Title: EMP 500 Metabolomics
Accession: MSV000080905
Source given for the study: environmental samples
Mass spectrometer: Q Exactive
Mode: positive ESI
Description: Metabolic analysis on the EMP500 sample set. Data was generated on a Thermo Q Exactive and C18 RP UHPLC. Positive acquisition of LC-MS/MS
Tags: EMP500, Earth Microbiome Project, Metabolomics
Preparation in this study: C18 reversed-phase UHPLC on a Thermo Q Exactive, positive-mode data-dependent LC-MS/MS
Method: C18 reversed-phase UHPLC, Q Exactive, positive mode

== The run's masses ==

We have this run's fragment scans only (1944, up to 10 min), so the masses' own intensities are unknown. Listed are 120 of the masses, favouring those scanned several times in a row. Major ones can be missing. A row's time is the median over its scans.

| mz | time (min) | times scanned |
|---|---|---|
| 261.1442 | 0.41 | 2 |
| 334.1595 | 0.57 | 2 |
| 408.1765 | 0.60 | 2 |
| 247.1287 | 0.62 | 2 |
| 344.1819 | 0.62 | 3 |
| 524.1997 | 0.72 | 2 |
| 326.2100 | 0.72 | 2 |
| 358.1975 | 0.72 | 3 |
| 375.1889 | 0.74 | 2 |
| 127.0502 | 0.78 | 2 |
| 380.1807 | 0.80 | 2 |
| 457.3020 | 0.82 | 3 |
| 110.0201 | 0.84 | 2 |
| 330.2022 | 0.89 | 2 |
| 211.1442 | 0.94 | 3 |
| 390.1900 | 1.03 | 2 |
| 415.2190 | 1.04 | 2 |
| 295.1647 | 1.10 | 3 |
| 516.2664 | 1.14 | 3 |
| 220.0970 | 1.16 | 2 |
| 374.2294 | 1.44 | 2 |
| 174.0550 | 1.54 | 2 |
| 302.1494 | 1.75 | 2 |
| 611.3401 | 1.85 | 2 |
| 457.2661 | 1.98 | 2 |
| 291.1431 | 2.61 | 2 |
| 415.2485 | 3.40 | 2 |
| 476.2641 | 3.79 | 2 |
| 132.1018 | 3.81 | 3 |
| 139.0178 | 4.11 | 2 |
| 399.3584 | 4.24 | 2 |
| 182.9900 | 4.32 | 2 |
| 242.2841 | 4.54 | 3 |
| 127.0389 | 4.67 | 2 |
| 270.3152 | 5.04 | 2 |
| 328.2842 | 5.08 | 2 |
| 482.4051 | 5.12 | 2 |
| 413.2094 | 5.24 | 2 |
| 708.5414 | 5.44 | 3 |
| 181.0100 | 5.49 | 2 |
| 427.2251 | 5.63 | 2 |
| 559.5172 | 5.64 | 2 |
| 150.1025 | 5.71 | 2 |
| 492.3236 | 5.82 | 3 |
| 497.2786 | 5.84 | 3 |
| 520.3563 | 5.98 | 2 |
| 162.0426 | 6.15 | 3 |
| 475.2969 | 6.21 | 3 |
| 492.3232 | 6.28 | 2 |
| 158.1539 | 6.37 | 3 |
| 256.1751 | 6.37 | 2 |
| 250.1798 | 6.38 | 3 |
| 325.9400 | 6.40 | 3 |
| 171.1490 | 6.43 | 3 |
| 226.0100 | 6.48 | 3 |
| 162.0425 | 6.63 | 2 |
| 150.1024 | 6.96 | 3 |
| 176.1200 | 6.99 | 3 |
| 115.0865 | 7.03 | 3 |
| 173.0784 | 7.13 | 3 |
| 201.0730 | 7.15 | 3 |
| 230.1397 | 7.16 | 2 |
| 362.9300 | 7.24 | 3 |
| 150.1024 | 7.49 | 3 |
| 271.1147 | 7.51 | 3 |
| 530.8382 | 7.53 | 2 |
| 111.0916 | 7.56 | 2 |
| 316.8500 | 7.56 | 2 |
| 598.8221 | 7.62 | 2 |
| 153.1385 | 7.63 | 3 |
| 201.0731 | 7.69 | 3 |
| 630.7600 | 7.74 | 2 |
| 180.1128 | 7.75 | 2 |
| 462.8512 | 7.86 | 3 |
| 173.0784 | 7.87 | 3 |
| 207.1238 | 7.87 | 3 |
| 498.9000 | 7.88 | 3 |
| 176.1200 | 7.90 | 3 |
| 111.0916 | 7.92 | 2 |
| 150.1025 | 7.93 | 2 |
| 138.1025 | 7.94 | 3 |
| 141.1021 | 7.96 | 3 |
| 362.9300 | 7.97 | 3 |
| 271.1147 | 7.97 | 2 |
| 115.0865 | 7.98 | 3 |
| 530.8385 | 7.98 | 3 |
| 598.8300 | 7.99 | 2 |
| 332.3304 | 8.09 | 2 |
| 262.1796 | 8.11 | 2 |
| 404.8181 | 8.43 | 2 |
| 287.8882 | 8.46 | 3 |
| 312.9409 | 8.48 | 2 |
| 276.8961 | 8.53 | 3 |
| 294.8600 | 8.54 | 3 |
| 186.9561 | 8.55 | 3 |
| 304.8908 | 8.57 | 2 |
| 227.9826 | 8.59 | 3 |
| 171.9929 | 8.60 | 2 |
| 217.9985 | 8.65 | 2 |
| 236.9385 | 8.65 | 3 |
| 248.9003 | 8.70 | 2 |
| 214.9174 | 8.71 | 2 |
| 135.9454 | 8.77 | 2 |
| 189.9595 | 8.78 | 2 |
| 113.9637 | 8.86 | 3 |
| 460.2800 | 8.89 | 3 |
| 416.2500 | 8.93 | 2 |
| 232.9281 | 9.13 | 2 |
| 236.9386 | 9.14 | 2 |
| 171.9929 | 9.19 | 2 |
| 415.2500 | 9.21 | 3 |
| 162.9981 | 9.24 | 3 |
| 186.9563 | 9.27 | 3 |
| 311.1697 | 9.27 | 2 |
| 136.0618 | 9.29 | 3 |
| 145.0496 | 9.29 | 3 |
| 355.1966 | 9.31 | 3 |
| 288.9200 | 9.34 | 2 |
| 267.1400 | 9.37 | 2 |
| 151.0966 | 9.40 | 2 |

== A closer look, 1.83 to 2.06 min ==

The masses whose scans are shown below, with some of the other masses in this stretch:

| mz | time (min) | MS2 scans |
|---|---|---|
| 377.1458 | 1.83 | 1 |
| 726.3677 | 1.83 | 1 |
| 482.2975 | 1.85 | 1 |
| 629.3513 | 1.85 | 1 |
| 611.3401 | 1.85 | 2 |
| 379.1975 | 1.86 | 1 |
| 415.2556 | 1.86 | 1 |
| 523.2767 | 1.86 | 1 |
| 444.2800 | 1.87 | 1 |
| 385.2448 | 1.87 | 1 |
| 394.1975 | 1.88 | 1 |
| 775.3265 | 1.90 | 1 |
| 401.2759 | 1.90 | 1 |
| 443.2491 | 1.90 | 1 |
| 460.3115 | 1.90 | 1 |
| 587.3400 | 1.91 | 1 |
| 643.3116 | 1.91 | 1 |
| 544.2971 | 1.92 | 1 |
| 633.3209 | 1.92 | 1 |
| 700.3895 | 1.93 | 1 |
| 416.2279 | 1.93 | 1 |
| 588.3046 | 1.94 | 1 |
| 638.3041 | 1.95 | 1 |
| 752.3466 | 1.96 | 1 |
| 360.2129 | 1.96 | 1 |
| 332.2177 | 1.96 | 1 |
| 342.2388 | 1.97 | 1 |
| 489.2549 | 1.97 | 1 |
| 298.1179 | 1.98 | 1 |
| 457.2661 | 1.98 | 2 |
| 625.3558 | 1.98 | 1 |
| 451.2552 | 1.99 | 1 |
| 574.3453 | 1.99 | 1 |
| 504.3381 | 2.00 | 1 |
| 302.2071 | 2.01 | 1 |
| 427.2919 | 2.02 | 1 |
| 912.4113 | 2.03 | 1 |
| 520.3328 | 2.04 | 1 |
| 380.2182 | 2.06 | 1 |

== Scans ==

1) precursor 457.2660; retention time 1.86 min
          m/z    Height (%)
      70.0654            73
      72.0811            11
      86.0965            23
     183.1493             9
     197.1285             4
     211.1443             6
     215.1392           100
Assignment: Likely formula C21H36N4O7 ([M+H]+, ion C21H37N4O7+).
Annotated peaks: 215.1392 C10H19N2O3+; 211.1443 C11H19N2O2+; 197.1285 C10H17N2O2+; 183.1493 C10H19N2O+; 86.0965 C5H12N+; 72.0811 C4H10N+; 70.0654 C4H8N+

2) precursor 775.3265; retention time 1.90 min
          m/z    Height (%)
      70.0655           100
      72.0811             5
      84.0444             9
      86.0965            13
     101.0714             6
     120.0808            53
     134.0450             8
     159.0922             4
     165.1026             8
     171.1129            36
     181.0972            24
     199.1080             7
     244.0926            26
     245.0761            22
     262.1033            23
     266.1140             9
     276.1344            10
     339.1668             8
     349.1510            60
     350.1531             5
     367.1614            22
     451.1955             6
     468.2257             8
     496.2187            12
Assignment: By mass alone: 171.1129 C8H15N2O2+, 165.1026 C9H13N2O+, 120.0808 C8H10N+, 101.0714 C4H9N2O+, 86.0965 C5H12N+, 84.0444 C4H6NO+, 72.0811 C4H10N+, 70.0655 C4H8N+. No confident formula. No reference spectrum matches.

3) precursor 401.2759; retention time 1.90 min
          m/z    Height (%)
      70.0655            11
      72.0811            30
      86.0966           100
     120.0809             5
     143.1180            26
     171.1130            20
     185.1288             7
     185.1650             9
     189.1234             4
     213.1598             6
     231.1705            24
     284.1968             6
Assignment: Likely formula C19H36N4O5 ([M+H]+, ion C19H37N4O5+).
Annotated peaks: 284.1968 C14H26N3O3+; 231.1705 C11H23N2O3+; 213.1598 C11H21N2O2+; 189.1234 C8H17N2O3+; 185.1650 C10H21N2O+; 185.1288 C9H17N2O2+; 171.1130 C8H15N2O2+; 143.1180 C7H15N2O+; 120.0809 C8H10N+; 86.0966 C5H12N+; 72.0811 C4H10N+; 70.0655 C4H8N+

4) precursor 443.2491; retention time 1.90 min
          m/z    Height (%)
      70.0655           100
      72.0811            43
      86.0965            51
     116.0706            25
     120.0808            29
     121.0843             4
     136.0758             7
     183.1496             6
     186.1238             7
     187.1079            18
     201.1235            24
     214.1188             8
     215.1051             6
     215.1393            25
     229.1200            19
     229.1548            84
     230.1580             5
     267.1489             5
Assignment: Likely formula C20H34N4O7 ([M+H]+, ion C20H35N4O7+).
Annotated peaks: 267.1489 C17H19N2O+; 229.1548 C11H21N2O3+; 229.1200 C13H15N3O+•; 215.1393 C10H19N2O3+; 214.1188 C9H16N3O3+; 201.1235 C9H17N2O3+; 187.1079 C8H15N2O3+; 186.1238 C8H16N3O2+; 183.1496 C10H19N2O+; 136.0758 C8H10NO+; 120.0808 C8H10N+; 116.0706 C5H10NO2+; 86.0965 C5H12N+; 72.0811 C4H10N+; 70.0655 C4H8N+

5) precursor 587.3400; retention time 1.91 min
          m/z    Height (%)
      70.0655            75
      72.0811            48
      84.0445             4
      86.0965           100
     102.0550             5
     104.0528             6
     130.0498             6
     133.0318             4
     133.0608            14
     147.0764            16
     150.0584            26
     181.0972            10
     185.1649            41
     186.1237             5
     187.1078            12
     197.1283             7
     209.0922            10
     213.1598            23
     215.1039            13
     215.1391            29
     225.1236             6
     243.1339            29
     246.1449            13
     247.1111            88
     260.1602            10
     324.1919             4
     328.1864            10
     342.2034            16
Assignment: Tentative composition C26H47N6O9+.
Annotated peaks: 342.2034 C16H28N3O5+; 328.1864 C15H26N3O5+; 324.1919 C16H26N3O4+; 260.1602 C11H22N3O4+; 247.1111 C18H15O+; 246.1449 C10H20N3O4+; 243.1339 C11H19N2O4+; 225.1236 C11H17N2O3+; 215.1391 C10H19N2O3+; 215.1039 C10H11N6+; 213.1598 C11H21N2O2+; 209.0922 C10H13N2O3+; 197.1283 C10H17N2O2+; 187.1078 C8H15N2O3+; 186.1237 C8H16N3O2+; 185.1649 C10H21N2O+; 181.0972 C9H13N2O2+; 147.0764 C5H11N2O3+; 133.0608 C4H9N2O3+; 130.0498 C5H8NO3+; 102.0550 C4H8NO2+; 86.0965 C5H12N+; 84.0445 C4H6NO+; 72.0811 C4H10N+; 70.0655 C4H8N+

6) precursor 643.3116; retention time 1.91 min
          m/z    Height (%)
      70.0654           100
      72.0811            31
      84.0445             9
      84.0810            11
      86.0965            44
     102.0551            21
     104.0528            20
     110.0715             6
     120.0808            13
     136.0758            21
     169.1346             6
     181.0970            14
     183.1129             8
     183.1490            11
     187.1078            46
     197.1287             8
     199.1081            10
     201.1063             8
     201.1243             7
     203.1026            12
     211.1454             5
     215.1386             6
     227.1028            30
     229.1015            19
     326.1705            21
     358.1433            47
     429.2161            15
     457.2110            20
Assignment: By mass alone: 136.0758 C8H10NO+, 120.0808 C8H10N+, 110.0715 C5H8N3+, 102.0551 C4H8NO2+, 86.0965 C5H12N+, 84.0810 C5H10N+, 84.0445 C4H6NO+, 72.0811 C4H10N+, 70.0654 C4H8N+. No confident formula. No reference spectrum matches.

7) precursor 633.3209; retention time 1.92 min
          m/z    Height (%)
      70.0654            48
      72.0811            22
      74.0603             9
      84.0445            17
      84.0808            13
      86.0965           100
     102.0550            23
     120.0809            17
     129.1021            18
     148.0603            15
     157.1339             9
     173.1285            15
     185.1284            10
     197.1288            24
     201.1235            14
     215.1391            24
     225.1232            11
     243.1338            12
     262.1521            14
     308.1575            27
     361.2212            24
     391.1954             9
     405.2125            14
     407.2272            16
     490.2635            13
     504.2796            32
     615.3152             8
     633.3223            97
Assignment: Likely formula C28H46N6O9 ([M+Na]+, ion C28H46N6NaO9+). Likely class: Polypeptides. This ion alone may not settle the call.
Annotated peaks: 633.3223 C28H46N6NaO9+ precursor; 504.2796 C23H39N5NaO6+; 490.2635 C22H37N5NaO6+; 225.1232 C11H17N2O3+; 215.1391 C10H19N2O3+; 201.1235 C9H17N2O3+; 197.1288 C10H17N2O2+; 185.1284 C9H17N2O2+; 173.1285 C8H17N2O2+; 157.1339 C8H17N2O+; 129.1021 C6H13N2O+; 120.0809 C8H10N+; 102.0550 C4H8NO2+; 86.0965 C5H12N+; 84.0808 C5H10N+; 84.0445 C4H6NO+; 74.0603 C3H8NO+; 72.0811 C4H10N+; 70.0654 C4H8N+

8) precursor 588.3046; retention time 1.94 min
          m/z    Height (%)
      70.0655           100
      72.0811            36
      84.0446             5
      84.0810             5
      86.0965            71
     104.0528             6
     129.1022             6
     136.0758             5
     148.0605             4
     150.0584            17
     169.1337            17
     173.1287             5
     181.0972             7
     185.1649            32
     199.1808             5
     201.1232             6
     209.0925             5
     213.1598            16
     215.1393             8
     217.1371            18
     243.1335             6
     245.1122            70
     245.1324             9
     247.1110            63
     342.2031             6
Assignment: By mass alone: 173.1287 C8H17N2O2+, 169.1337 C9H17N2O+, 136.0758 C8H10NO+, 129.1022 C6H13N2O+, 86.0965 C5H12N+, 84.0446 C4H6NO+, 72.0811 C4H10N+, 70.0655 C4H8N+. No confident formula. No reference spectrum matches.

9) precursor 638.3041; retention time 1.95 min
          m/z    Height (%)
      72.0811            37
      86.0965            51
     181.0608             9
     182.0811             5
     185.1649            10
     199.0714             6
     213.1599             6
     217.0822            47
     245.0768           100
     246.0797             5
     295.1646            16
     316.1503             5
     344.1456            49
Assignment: Likely formula C29H43N5O11 ([M+H]+, ion C29H44N5O11+). Likely class: Carboxylic acids and derivatives.
Annotated peaks: 344.1456 C14H22N3O7+; 316.1503 C13H22N3O6+; 295.1646 C15H23N2O4+; 245.0768 C9H13N2O6+; 217.0822 C8H13N2O5+; 213.1599 C11H21N2O2+; 199.0714 C8H11N2O4+; 185.1649 C10H21N2O+; 182.0811 C9H12NO3+; 181.0608 C8H9N2O3+; 86.0965 C5H12N+; 72.0811 C4H10N+
Ranked candidates for C29H43N5O11 [M+H]+: CCC(C)C(NC(=O)C(NC(=O)C(CCC(=O)O)NC(=O)C(N)CC(=O)O)C(C)C)C(=O)NC(Cc1ccc(O)cc1)C(=O)O (in silico): 20%; something else: 80%

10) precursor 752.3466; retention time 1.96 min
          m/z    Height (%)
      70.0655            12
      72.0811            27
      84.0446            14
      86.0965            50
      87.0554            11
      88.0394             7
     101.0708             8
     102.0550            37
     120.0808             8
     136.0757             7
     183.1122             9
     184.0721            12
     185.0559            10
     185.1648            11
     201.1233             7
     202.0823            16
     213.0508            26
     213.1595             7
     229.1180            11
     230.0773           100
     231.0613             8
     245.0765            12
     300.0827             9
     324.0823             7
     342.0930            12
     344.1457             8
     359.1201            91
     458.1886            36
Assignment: Likely formula C33H49N7O13 ([M+H]+, ion C33H50N7O13+).
Annotated peaks: 245.0765 C9H13N2O6+; 231.0613 C8H11N2O6+; 230.0773 C8H12N3O5+; 229.1180 C10H17N2O4+; 213.1595 C11H21N2O2+; 213.0508 C8H9N2O5+; 202.0823 C7H12N3O4+; 201.1233 C9H17N2O3+; 185.1648 C10H21N2O+; 185.0559 C7H9N2O4+; 183.1122 C9H15N2O2+; 136.0757 C8H10NO+; 120.0808 C8H10N+; 102.0550 C4H8NO2+; 101.0708 C4H9N2O+; 88.0394 C3H6NO2+; 87.0554 C3H7N2O+; 86.0965 C5H12N+; 84.0446 C4H6NO+; 72.0811 C4H10N+; 70.0655 C4H8N+
Ranked candidates for C33H49N7O13 [M+H]+: CCC(C)C(NC(=O)C(CCC(=O)O)NC(=O)C(CC(N)=O)NC(=O)C(N)CC(=O)O)C(=O)NC(Cc1ccc(O)cc1)C(=O)NC(C(=O)O)C(C)C (in silico): 11%; CCC(C)C(NC(=O)C(N)Cc1ccc(O)cc1)C(=O)NC(CC(N)=O)C(=O)NC(CC(=O)O)C(=O)NC(CC(=O)O)C(=O)NC(CC(C)C)C(=O)O (in silico): 3%; something else: 86%

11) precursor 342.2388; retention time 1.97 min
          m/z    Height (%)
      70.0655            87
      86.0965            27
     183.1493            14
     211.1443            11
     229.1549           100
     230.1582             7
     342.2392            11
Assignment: [M+H]+, C17H31N3O4, CCC(C)C(N)C(=O)N1CCCC1C(=O)NC(C(=O)O)C(C)CC, diprotin A [level 2] No standard was run, so an isomer is possible. Belongs to Organic acids and derivatives > Carboxylic acids and derivatives.
Annotated peaks: 342.2392 C17H32N3O4+ precursor; 229.1549 C11H21N2O3+; 211.1443 C11H19N2O2+; 183.1493 C10H19N2O+; 86.0965 C5H12N+; 70.0655 C4H8N+

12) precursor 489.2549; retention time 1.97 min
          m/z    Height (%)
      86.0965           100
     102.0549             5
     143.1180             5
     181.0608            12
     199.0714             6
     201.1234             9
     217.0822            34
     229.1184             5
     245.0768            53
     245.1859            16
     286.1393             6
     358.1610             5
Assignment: Likely formula C21H36N4O9 ([M+H]+, ion C21H37N4O9+). Likely class: Polypeptides.
Annotated peaks: 358.1610 C15H24N3O7+; 286.1393 C12H20N3O5+; 245.1859 C12H25N2O3+; 245.0768 C9H13N2O6+; 229.1184 C10H17N2O4+; 217.0822 C8H13N2O5+; 201.1234 C9H17N2O3+; 199.0714 C8H11N2O4+; 181.0608 C8H9N2O3+; 143.1180 C7H15N2O+; 102.0549 C4H8NO2+; 86.0965 C5H12N+

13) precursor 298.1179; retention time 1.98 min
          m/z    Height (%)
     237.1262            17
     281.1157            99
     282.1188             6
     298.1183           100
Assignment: Candidate ion formulas, none certain: C16H16N3O3+ 0.77. Top candidate: [M+H]+ of C16H15N3O3. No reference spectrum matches.

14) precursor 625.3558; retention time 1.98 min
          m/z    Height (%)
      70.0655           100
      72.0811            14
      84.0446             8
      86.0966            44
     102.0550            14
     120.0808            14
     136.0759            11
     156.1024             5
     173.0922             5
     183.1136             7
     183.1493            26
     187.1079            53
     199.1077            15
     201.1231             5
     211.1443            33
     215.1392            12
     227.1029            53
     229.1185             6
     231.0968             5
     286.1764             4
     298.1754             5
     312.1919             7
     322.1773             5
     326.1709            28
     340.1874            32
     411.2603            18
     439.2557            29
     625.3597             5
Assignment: Tentative composition C29H49N6O9+.
Annotated peaks: 625.3597 C29H49N6O9+ precursor; 439.2557 C21H35N4O6+; 340.1874 C16H26N3O5+; 326.1709 C15H24N3O5+; 322.1773 C16H24N3O4+; 312.1919 C15H26N3O4+; 298.1754 C14H24N3O4+; 286.1764 C13H24N3O4+; 231.0968 C9H15N2O5+; 229.1185 C10H17N2O4+; 227.1029 C10H15N2O4+; 215.1392 C10H19N2O3+; 211.1443 C11H19N2O2+; 201.1231 C9H17N2O3+; 199.1077 C9H15N2O3+; 187.1079 C8H15N2O3+; 183.1493 C10H19N2O+; 183.1136 C9H15N2O2+; 173.0922 C7H13N2O3+; 156.1024 C8H14NO2+; 136.0759 C8H10NO+; 120.0808 C8H10N+; 102.0550 C4H8NO2+; 86.0966 C5H12N+; 84.0446 C4H6NO+; 72.0811 C4H10N+; 70.0655 C4H8N+

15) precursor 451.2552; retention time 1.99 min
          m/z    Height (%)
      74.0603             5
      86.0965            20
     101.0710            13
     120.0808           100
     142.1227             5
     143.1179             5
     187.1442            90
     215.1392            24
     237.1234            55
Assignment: Composition C22H35N4O6+; not identified further. Likely class: Polypeptides.
Annotated peaks: 237.1234 C12H17N2O3+; 215.1392 C10H19N2O3+; 187.1442 C9H19N2O2+; 143.1179 C7H15N2O+; 142.1227 C8H16NO+; 120.0808 C8H10N+; 101.0710 C4H9N2O+; 86.0965 C5H12N+; 74.0603 C3H8NO+

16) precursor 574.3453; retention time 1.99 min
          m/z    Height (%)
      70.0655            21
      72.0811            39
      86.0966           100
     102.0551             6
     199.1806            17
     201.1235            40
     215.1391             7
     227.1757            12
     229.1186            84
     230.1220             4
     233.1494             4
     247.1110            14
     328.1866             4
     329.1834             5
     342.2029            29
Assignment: Likely formula C26H47N5O9 ([M+H]+, ion C26H48N5O9+).
Annotated peaks: 342.2029 C16H28N3O5+; 328.1866 C15H26N3O5+; 247.1110 C18H15O+; 233.1494 C10H21N2O4+; 229.1186 C10H17N2O4+; 227.1757 C12H23N2O2+; 215.1391 C10H19N2O3+; 201.1235 C9H17N2O3+; 199.1806 C11H23N2O+; 102.0551 C4H8NO2+; 86.0966 C5H12N+; 72.0811 C4H10N+; 70.0655 C4H8N+

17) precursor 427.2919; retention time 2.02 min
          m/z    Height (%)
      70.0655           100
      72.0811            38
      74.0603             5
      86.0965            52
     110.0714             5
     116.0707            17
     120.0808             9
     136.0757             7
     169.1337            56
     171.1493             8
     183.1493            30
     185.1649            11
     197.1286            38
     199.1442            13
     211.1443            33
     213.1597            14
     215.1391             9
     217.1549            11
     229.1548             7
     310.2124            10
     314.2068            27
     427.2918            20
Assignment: Likely formula C21H38N4O5 ([M+H]+, ion C21H39N4O5+).
Annotated peaks: 427.2918 C21H39N4O5+ precursor; 314.2068 C15H28N3O4+; 310.2124 C16H28N3O3+; 229.1548 C11H21N2O3+; 217.1549 C10H21N2O3+; 215.1391 C10H19N2O3+; 213.1597 C11H21N2O2+; 211.1443 C11H19N2O2+; 199.1442 C10H19N2O2+; 197.1286 C10H17N2O2+; 185.1649 C10H21N2O+; 183.1493 C10H19N2O+; 171.1493 C9H19N2O+; 169.1337 C9H17N2O+; 136.0757 C8H10NO+; 120.0808 C8H10N+; 116.0707 C5H10NO2+; 110.0714 C5H8N3+; 86.0965 C5H12N+; 74.0603 C3H8NO+; 72.0811 C4H10N+; 70.0655 C4H8N+

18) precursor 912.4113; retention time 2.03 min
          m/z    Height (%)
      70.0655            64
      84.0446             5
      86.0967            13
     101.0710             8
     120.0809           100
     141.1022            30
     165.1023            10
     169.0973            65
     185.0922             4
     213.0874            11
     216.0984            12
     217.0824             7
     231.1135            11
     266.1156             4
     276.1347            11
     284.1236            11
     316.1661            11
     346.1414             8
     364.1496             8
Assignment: By mass alone: 169.0973 C8H13N2O2+, 165.1023 C9H13N2O+, 141.1022 C7H13N2O+, 120.0809 C8H10N+, 101.0710 C4H9N2O+, 86.0967 C5H12N+, 70.0655 C4H8N+. No confident formula. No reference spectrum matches.

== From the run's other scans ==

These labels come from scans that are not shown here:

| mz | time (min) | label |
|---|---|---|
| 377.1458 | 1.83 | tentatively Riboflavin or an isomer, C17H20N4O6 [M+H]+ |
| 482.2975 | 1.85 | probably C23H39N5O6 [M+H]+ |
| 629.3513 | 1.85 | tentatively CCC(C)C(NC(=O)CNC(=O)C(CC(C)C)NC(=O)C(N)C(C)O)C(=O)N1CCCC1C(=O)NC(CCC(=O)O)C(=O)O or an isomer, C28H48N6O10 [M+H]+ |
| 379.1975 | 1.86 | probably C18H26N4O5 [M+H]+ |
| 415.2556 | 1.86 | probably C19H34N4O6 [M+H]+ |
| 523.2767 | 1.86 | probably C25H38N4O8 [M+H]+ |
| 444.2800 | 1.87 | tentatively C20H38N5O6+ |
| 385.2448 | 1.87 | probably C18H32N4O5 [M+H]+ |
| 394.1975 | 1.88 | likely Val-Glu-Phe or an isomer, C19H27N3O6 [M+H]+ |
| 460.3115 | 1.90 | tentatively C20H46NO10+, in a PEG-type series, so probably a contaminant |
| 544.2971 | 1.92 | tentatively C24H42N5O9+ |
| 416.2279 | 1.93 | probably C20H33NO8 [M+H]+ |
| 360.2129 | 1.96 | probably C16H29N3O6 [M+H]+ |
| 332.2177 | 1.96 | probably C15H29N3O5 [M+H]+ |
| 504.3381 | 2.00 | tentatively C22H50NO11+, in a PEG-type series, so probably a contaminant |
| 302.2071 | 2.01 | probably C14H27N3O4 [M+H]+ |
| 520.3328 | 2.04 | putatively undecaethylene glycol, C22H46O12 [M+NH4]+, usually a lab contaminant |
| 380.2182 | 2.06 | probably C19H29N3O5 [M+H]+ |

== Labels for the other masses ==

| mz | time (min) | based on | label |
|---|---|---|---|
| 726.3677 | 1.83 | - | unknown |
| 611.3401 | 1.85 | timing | probably [M+H-H2O]+ of the molecule that gives 629.3513 (C28H48N6O10) |
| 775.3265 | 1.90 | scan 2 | unknown |
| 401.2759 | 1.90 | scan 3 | probably C19H36N4O5 [M+H]+ |
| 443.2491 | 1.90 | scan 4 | probably C20H34N4O7 [M+H]+ |
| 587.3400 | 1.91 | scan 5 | tentatively C26H47N6O9+ |
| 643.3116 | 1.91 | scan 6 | unknown |
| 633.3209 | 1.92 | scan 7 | probably C28H46N6O9 [M+Na]+ |
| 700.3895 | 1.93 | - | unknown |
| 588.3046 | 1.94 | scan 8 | unknown |
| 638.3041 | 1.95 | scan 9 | probably C29H43N5O11 [M+H]+ |
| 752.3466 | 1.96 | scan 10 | probably C33H49N7O13 [M+H]+ |
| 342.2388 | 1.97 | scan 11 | putatively diprotin A or an isomer, C17H31N3O4 [M+H]+ |
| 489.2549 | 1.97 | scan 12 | probably C21H36N4O9 [M+H]+ |
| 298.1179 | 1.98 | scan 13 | unknown |
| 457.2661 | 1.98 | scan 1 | probably C21H36N4O7 [M+H]+ |
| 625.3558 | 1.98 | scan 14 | tentatively C29H49N6O9+ |
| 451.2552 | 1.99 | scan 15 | C22H35N4O6+ |
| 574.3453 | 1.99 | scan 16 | probably C26H47N5O9 [M+H]+ |
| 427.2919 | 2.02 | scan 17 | probably C21H38N4O5 [M+H]+ |
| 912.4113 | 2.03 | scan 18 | unknown |

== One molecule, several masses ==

- At 1.85 min, 2 masses probably come from one molecule, tentatively CCC(C)C(NC(=O)CNC(=O)C(CC(C)C)NC(=O)C(N)C(C)O)C(=O)N1CCCC1C(=O)NC(CCC(=O)O)C(=O)O or an isomer (C28H48N6O10): 629.3513 [M+H]+ and 611.3401 [M+H-H2O]+.